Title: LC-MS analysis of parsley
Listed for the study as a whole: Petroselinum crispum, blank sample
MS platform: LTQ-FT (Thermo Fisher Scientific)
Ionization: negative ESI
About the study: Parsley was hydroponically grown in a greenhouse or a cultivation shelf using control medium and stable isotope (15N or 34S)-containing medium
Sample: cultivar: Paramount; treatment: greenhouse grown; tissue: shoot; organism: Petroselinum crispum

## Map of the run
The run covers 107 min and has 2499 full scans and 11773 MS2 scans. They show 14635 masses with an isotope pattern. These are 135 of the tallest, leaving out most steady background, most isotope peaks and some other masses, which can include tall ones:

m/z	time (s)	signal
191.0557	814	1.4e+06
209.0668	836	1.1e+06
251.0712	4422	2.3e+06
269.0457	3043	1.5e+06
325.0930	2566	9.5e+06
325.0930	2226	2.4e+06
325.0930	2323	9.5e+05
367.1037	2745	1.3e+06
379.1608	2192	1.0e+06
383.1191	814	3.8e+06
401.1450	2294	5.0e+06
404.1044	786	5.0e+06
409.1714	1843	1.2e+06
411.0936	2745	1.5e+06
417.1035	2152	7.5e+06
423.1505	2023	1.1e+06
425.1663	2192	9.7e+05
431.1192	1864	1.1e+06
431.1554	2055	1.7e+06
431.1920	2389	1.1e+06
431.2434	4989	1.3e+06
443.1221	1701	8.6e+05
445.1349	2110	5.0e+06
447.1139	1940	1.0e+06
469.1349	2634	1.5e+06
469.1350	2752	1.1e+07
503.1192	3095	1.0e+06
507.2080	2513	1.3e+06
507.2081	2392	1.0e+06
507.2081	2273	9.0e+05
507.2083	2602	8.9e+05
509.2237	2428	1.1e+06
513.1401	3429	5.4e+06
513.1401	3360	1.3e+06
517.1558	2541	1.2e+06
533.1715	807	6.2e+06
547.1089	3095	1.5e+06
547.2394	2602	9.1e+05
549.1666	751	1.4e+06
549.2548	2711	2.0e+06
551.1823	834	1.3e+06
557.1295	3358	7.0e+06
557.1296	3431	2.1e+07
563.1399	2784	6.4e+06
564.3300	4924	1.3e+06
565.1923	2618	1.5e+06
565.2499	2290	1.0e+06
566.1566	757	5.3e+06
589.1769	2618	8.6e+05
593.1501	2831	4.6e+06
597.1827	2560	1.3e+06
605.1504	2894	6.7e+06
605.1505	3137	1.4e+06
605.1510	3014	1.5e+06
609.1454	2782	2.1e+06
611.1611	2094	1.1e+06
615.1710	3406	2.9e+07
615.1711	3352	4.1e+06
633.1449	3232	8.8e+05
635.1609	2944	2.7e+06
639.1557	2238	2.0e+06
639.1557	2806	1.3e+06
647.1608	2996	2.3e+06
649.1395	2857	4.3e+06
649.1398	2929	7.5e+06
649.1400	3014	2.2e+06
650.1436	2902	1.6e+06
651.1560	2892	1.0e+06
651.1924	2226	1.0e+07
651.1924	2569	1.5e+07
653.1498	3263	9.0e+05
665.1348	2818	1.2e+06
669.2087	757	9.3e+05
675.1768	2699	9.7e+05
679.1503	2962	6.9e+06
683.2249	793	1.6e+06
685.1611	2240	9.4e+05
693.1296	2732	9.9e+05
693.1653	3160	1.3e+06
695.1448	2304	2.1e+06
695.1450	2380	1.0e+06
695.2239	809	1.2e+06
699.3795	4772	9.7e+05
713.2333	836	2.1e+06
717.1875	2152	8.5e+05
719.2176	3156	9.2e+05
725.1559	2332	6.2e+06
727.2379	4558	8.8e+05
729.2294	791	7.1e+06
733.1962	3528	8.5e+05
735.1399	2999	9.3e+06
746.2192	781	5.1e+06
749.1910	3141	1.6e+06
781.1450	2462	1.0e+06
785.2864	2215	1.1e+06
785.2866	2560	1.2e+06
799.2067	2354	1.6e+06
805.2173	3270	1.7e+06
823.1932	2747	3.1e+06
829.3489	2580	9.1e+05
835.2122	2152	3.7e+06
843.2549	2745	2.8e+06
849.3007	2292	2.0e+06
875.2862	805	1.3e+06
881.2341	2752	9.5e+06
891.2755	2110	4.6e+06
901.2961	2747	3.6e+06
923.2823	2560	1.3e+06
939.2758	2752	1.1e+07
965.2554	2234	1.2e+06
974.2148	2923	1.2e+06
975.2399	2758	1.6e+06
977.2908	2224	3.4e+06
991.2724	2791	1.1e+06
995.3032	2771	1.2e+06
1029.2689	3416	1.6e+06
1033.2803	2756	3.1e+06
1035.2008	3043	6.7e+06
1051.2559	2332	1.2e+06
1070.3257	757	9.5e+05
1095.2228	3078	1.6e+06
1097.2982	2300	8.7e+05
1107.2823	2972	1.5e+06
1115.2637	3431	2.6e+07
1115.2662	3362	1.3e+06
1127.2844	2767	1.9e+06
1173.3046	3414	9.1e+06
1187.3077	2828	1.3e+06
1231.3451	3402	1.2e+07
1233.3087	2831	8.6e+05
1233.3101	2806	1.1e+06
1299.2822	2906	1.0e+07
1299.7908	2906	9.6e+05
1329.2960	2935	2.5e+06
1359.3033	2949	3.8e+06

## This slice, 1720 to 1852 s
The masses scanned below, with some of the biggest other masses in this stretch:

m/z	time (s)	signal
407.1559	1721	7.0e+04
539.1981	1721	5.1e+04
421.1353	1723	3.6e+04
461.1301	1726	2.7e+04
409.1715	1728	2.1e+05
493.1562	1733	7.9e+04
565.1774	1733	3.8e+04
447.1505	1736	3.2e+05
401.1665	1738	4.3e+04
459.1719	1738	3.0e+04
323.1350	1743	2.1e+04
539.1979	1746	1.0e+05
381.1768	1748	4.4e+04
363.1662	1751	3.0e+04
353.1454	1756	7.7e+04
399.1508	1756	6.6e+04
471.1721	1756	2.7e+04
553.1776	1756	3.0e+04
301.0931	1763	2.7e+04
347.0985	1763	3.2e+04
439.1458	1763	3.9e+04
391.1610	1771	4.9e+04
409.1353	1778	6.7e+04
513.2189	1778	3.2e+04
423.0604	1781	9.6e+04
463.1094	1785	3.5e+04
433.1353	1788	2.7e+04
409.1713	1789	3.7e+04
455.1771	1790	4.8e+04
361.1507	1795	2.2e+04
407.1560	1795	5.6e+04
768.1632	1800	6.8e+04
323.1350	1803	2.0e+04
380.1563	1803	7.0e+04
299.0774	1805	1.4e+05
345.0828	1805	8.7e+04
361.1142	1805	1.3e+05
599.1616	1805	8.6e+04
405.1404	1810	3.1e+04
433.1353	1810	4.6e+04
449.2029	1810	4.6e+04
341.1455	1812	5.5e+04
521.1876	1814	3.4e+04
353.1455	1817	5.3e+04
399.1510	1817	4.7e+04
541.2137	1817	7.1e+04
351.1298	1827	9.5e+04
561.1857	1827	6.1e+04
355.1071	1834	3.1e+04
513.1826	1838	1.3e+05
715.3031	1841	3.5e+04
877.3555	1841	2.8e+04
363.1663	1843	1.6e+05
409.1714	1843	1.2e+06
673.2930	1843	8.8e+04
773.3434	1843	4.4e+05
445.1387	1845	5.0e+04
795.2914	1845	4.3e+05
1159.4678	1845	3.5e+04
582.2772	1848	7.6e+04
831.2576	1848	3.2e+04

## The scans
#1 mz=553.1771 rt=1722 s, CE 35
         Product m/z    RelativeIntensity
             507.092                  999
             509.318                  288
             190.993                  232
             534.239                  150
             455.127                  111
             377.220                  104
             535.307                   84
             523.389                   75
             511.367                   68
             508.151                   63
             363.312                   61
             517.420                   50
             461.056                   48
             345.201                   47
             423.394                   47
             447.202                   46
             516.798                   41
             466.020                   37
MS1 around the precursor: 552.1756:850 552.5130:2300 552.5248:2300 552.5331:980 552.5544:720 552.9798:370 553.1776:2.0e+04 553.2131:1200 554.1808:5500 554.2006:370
Ion formula probably C22H33O16-. This ion alone may not settle the call. Much of the strong signal is not assigned to this ion.

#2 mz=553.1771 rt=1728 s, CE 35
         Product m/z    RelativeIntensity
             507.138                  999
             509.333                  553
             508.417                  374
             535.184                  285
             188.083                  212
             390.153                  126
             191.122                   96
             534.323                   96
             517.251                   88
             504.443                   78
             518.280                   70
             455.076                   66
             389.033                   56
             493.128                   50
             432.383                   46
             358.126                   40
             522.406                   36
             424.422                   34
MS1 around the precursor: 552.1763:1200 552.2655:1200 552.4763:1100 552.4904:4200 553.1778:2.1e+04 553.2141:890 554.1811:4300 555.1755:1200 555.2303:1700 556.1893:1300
Ion formula probably C22H33O16-. This ion alone may not settle the call.

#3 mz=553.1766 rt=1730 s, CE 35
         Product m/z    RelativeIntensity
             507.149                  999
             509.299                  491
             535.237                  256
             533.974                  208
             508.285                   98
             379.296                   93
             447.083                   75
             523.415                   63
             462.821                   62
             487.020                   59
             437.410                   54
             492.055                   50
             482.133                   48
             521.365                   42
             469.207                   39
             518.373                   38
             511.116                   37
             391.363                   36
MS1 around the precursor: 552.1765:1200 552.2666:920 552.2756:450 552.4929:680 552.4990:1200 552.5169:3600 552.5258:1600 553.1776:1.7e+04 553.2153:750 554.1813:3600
Ion formula probably C22H33O16-. This ion alone may not settle the call. Much of the strong signal is not assigned to this ion.

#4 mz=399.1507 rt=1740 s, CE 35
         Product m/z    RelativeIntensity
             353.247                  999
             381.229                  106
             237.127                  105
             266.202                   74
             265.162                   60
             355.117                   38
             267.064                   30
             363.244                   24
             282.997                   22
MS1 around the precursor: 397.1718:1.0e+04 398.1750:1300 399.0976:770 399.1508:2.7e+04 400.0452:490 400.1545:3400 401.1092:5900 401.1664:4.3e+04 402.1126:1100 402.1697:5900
Ion formula probably C15H27O12-. This ion alone may not settle the call. Much of the strong signal is not assigned to this ion.

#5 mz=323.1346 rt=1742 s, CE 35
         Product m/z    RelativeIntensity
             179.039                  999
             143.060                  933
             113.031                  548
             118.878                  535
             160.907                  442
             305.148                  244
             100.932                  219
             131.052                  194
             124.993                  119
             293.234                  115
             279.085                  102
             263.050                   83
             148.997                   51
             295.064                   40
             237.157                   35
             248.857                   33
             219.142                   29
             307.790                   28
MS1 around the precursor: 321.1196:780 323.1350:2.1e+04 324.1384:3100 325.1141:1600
Ion formula probably C13H23O9-. A better scan would help confirm this. Much of the strong signal is not assigned to this ion.

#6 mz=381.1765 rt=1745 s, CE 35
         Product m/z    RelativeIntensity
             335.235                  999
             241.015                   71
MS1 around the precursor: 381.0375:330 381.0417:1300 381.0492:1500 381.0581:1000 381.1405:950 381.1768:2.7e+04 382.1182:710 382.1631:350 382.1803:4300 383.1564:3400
Ion formula probably C16H29O10-. A better scan would help confirm this. Much of the strong signal is not assigned to this ion.

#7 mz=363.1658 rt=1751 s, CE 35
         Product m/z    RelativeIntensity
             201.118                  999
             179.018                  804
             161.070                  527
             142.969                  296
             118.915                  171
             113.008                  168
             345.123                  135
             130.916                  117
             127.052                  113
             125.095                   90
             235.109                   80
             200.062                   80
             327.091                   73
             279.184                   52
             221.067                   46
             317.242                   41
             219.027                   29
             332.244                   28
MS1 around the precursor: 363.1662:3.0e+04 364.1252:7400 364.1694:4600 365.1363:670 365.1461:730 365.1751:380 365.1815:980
Ion formula probably C16H27O9-. This ion alone may not settle the call.

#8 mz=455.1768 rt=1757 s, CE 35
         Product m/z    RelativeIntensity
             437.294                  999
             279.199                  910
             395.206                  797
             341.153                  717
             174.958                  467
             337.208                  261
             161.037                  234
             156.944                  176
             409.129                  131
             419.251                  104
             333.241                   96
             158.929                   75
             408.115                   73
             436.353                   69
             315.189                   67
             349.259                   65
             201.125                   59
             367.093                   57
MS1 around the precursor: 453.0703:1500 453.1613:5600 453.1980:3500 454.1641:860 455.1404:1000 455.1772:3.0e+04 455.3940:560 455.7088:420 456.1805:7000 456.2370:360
Ion formula probably C18H31O13-. This ion alone may not settle the call. Much of the strong signal is not assigned to this ion.

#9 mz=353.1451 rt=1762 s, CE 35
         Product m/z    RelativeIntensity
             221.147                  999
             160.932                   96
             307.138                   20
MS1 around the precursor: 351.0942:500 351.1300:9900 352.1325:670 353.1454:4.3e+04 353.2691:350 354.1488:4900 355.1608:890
Ion formula probably C14H25O10-. A better scan would help confirm this. Much of the strong signal is not assigned to this ion.

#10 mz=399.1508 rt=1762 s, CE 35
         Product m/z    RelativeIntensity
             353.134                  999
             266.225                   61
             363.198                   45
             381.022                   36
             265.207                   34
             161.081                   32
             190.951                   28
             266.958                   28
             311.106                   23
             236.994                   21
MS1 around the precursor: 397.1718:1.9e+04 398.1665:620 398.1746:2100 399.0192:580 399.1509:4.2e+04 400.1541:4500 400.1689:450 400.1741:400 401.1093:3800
Ion formula probably C15H27O12-. This ion alone may not settle the call. Much of the strong signal is not assigned to this ion.

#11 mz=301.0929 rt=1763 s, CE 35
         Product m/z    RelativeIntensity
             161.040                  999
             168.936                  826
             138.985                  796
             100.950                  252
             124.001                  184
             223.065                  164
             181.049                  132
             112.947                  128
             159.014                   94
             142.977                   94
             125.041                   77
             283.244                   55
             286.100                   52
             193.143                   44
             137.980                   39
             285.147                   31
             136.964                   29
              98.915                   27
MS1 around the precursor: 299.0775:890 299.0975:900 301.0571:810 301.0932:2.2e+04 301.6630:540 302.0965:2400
Ion formula probably C13H17O8-. Much of the strong signal is not assigned to this ion.

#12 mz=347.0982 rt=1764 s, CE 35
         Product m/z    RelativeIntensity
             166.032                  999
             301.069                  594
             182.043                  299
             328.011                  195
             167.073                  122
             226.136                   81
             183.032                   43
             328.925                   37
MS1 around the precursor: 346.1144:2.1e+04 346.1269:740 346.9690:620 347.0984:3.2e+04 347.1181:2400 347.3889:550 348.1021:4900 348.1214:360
Ion formula probably C14H19O10-. This ion alone may not settle the call.

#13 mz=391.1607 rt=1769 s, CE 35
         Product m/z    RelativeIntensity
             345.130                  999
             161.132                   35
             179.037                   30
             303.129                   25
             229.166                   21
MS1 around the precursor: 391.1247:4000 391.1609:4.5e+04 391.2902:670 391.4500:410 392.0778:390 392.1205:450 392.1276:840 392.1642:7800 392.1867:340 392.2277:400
Ion formula probably C17H27O10-. This ion alone may not settle the call. Much of the strong signal is not assigned to this ion.

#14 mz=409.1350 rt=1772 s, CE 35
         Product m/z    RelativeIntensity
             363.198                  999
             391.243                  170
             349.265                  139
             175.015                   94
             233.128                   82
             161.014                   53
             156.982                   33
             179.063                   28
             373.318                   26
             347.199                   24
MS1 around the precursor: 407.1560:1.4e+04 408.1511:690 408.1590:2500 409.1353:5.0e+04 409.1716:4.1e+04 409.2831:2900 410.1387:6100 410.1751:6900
Ion formula probably C16H25O12-. This ion alone may not settle the call. Much of the strong signal is not assigned to this ion.

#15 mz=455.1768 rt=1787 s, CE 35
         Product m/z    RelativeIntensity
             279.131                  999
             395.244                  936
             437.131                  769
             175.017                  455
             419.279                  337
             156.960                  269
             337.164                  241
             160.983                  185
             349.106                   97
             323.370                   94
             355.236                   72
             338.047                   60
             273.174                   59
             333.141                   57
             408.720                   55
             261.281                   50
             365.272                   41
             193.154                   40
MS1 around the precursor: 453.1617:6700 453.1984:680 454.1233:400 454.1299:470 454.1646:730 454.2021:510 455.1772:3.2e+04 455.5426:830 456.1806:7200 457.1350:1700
Ion formula probably C18H31O13-. A better scan would help confirm this. Much of the strong signal is not assigned to this ion.

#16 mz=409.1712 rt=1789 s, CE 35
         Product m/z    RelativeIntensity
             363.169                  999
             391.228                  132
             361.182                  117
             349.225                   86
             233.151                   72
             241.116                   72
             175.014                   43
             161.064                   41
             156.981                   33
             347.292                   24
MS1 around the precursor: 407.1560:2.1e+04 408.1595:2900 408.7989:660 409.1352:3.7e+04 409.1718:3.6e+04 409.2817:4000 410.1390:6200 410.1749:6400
Ion formula probably C17H29O11-. A better scan would help confirm this. The spectrum may be mixed.

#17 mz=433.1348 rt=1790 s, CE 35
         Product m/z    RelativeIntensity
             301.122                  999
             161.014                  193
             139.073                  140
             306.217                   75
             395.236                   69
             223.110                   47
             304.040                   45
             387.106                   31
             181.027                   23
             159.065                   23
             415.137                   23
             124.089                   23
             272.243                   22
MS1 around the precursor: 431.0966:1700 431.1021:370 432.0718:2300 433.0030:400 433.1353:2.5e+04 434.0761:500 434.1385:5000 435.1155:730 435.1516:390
Ion formula probably C18H25O12-. A better scan would help confirm this. Much of the strong signal is not assigned to this ion.

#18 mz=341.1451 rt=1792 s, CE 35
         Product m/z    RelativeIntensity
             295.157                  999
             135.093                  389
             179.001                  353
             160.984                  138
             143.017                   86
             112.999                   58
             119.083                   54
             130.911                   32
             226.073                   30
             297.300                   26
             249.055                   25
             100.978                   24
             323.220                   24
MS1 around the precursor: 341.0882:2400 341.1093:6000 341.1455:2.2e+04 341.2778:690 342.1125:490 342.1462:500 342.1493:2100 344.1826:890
Not annotated.

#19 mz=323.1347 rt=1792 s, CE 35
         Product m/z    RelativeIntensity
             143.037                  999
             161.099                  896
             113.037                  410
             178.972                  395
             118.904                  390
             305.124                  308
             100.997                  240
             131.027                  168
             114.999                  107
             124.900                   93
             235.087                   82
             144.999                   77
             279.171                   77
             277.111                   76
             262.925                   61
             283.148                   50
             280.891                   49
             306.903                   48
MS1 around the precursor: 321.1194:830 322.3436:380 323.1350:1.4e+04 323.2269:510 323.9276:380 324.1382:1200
Ion formula probably C13H23O9-. Much of the strong signal is not assigned to this ion.

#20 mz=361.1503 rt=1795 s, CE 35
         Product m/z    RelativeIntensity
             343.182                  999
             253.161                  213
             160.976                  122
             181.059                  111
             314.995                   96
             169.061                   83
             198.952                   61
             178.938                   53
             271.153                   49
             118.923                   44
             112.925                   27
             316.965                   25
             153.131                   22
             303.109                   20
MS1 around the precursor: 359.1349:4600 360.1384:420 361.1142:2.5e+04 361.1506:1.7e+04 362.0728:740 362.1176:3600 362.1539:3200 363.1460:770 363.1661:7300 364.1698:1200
Ion formula probably C16H25O9-. This ion alone may not settle the call. Much of the strong signal is not assigned to this ion. The spectrum may be mixed.

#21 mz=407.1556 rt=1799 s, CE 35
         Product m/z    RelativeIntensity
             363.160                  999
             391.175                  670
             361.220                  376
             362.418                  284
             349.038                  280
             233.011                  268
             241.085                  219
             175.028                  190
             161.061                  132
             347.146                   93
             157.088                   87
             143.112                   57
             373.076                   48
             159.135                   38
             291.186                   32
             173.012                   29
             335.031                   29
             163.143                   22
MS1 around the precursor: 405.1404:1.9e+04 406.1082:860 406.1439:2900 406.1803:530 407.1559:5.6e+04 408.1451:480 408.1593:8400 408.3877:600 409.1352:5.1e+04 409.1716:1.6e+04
Ion formula probably C17H27O11-. A better scan would help confirm this. Much of the strong signal is not assigned to this ion.

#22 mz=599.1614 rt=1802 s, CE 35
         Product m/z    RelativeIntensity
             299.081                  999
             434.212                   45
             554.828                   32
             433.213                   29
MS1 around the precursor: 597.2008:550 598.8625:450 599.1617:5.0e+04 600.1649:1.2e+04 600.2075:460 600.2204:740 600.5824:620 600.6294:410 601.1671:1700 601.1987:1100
The ion is C26H31O16-. A better scan would help confirm this. Much of the strong signal is not assigned to this ion.

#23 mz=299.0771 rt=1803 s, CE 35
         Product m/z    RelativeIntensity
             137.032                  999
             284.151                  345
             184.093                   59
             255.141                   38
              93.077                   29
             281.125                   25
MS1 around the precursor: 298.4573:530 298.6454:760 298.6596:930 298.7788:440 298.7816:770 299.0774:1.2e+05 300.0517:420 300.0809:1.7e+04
Ion formula probably C13H15O8-. A better scan would help confirm this. Much of the strong signal is not assigned to this ion.

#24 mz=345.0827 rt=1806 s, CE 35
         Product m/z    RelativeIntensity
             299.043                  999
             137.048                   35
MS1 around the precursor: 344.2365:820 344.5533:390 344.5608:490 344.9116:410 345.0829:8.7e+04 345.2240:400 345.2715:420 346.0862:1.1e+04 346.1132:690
Comes out with scan 23, and the two masses fit one molecule, C13H16O8, as [M-H]- there and [M+HCOO]- here. The ion is then C14H17O10-.

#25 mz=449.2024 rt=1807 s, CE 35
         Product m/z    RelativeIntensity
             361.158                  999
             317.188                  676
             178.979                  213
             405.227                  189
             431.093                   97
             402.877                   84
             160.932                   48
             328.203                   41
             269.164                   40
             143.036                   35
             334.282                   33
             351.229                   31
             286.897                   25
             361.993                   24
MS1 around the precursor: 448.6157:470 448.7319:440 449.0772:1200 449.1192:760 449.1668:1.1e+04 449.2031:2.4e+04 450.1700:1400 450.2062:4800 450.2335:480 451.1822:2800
Ion formula probably C20H33O11-. A better scan would help confirm this. Much of the strong signal is not assigned to this ion.

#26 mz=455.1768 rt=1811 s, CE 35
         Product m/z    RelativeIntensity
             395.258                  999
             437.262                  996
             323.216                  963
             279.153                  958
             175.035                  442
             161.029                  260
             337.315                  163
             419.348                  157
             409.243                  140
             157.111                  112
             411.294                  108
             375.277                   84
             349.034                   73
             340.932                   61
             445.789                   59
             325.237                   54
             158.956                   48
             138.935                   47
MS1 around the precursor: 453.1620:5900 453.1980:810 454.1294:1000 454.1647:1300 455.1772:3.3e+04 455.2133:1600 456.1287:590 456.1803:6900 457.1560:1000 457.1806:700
Ion formula probably C18H31O13-. This ion alone may not settle the call. Much of the strong signal is not assigned to this ion.

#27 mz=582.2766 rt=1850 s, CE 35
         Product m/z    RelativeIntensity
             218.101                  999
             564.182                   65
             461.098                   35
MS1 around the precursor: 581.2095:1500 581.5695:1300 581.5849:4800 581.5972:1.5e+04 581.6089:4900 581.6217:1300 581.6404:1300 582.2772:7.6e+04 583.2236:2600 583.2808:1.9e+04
Ranked ion formulas (unconfirmed): C33H39F3N3OS-, score 0.31.

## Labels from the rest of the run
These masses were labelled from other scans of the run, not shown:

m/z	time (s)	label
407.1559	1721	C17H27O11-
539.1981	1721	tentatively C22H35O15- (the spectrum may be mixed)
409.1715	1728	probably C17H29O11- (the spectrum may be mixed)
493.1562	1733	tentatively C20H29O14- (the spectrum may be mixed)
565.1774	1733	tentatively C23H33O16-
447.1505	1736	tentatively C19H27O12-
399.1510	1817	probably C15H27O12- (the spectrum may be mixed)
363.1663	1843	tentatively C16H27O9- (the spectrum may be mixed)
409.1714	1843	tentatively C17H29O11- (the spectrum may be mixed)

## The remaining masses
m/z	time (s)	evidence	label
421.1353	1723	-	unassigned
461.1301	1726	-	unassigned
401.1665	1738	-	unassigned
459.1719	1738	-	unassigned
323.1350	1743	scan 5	tentatively C13H23O9- (the spectrum may be mixed)
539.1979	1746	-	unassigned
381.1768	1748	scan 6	tentatively C16H29O10- (the spectrum may be mixed)
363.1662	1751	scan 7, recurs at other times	tentatively C16H27O9- (perhaps background, or a peak's tail)
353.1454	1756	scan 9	tentatively C14H25O10- (the spectrum may be mixed)
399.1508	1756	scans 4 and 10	tentatively C15H27O12- (the spectrum may be mixed)
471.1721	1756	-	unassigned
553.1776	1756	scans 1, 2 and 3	tentatively C22H33O16- (the spectrum may be mixed)
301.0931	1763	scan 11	tentatively C13H17O8- (the spectrum may be mixed)
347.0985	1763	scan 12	tentatively C14H19O10-
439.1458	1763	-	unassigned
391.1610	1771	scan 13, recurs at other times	tentatively C17H27O10- (the spectrum may be mixed) (perhaps background, or a peak's tail)
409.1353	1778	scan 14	tentatively C16H25O12- (the spectrum may be mixed)
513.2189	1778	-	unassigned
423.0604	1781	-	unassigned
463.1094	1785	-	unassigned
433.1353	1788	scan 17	tentatively C18H25O12- (the spectrum may be mixed)
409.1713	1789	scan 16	tentatively C17H29O11- (the spectrum may be mixed)
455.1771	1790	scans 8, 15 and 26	tentatively C18H31O13- (the spectrum may be mixed)
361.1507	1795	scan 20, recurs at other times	tentatively C16H25O9- (the spectrum may be mixed) (perhaps background, or a peak's tail)
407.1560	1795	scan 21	tentatively C17H27O11- (the spectrum may be mixed)
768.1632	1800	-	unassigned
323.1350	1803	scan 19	tentatively C13H23O9- (the spectrum may be mixed)
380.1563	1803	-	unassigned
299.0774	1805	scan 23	tentatively C13H15O8- (the spectrum may be mixed), which with 345.0828 and 599.1616 fits [M-H]- of C13H16O8
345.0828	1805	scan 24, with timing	probably [M+HCOO]- of the molecule that gives 299.0774 (tentatively C13H16O8)
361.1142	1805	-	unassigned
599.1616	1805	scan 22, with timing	probably [2M-H]- of the molecule that gives 299.0774 (tentatively C13H16O8)
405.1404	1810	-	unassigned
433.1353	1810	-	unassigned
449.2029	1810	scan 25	tentatively C20H33O11- (the spectrum may be mixed)
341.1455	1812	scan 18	unassigned
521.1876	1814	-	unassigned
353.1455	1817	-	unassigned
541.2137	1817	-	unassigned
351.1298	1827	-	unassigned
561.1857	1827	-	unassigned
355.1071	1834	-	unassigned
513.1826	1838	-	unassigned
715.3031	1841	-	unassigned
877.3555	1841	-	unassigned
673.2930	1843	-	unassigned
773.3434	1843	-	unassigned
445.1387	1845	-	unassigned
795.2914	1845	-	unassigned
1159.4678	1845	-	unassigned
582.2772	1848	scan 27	unassigned
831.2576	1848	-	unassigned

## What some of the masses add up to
- At 1805 s, 3 masses probably come from one molecule, C13H16O8: 299.0774 [M-H]-, 345.0828 [M+HCOO]- and 599.1616 [2M-H]-.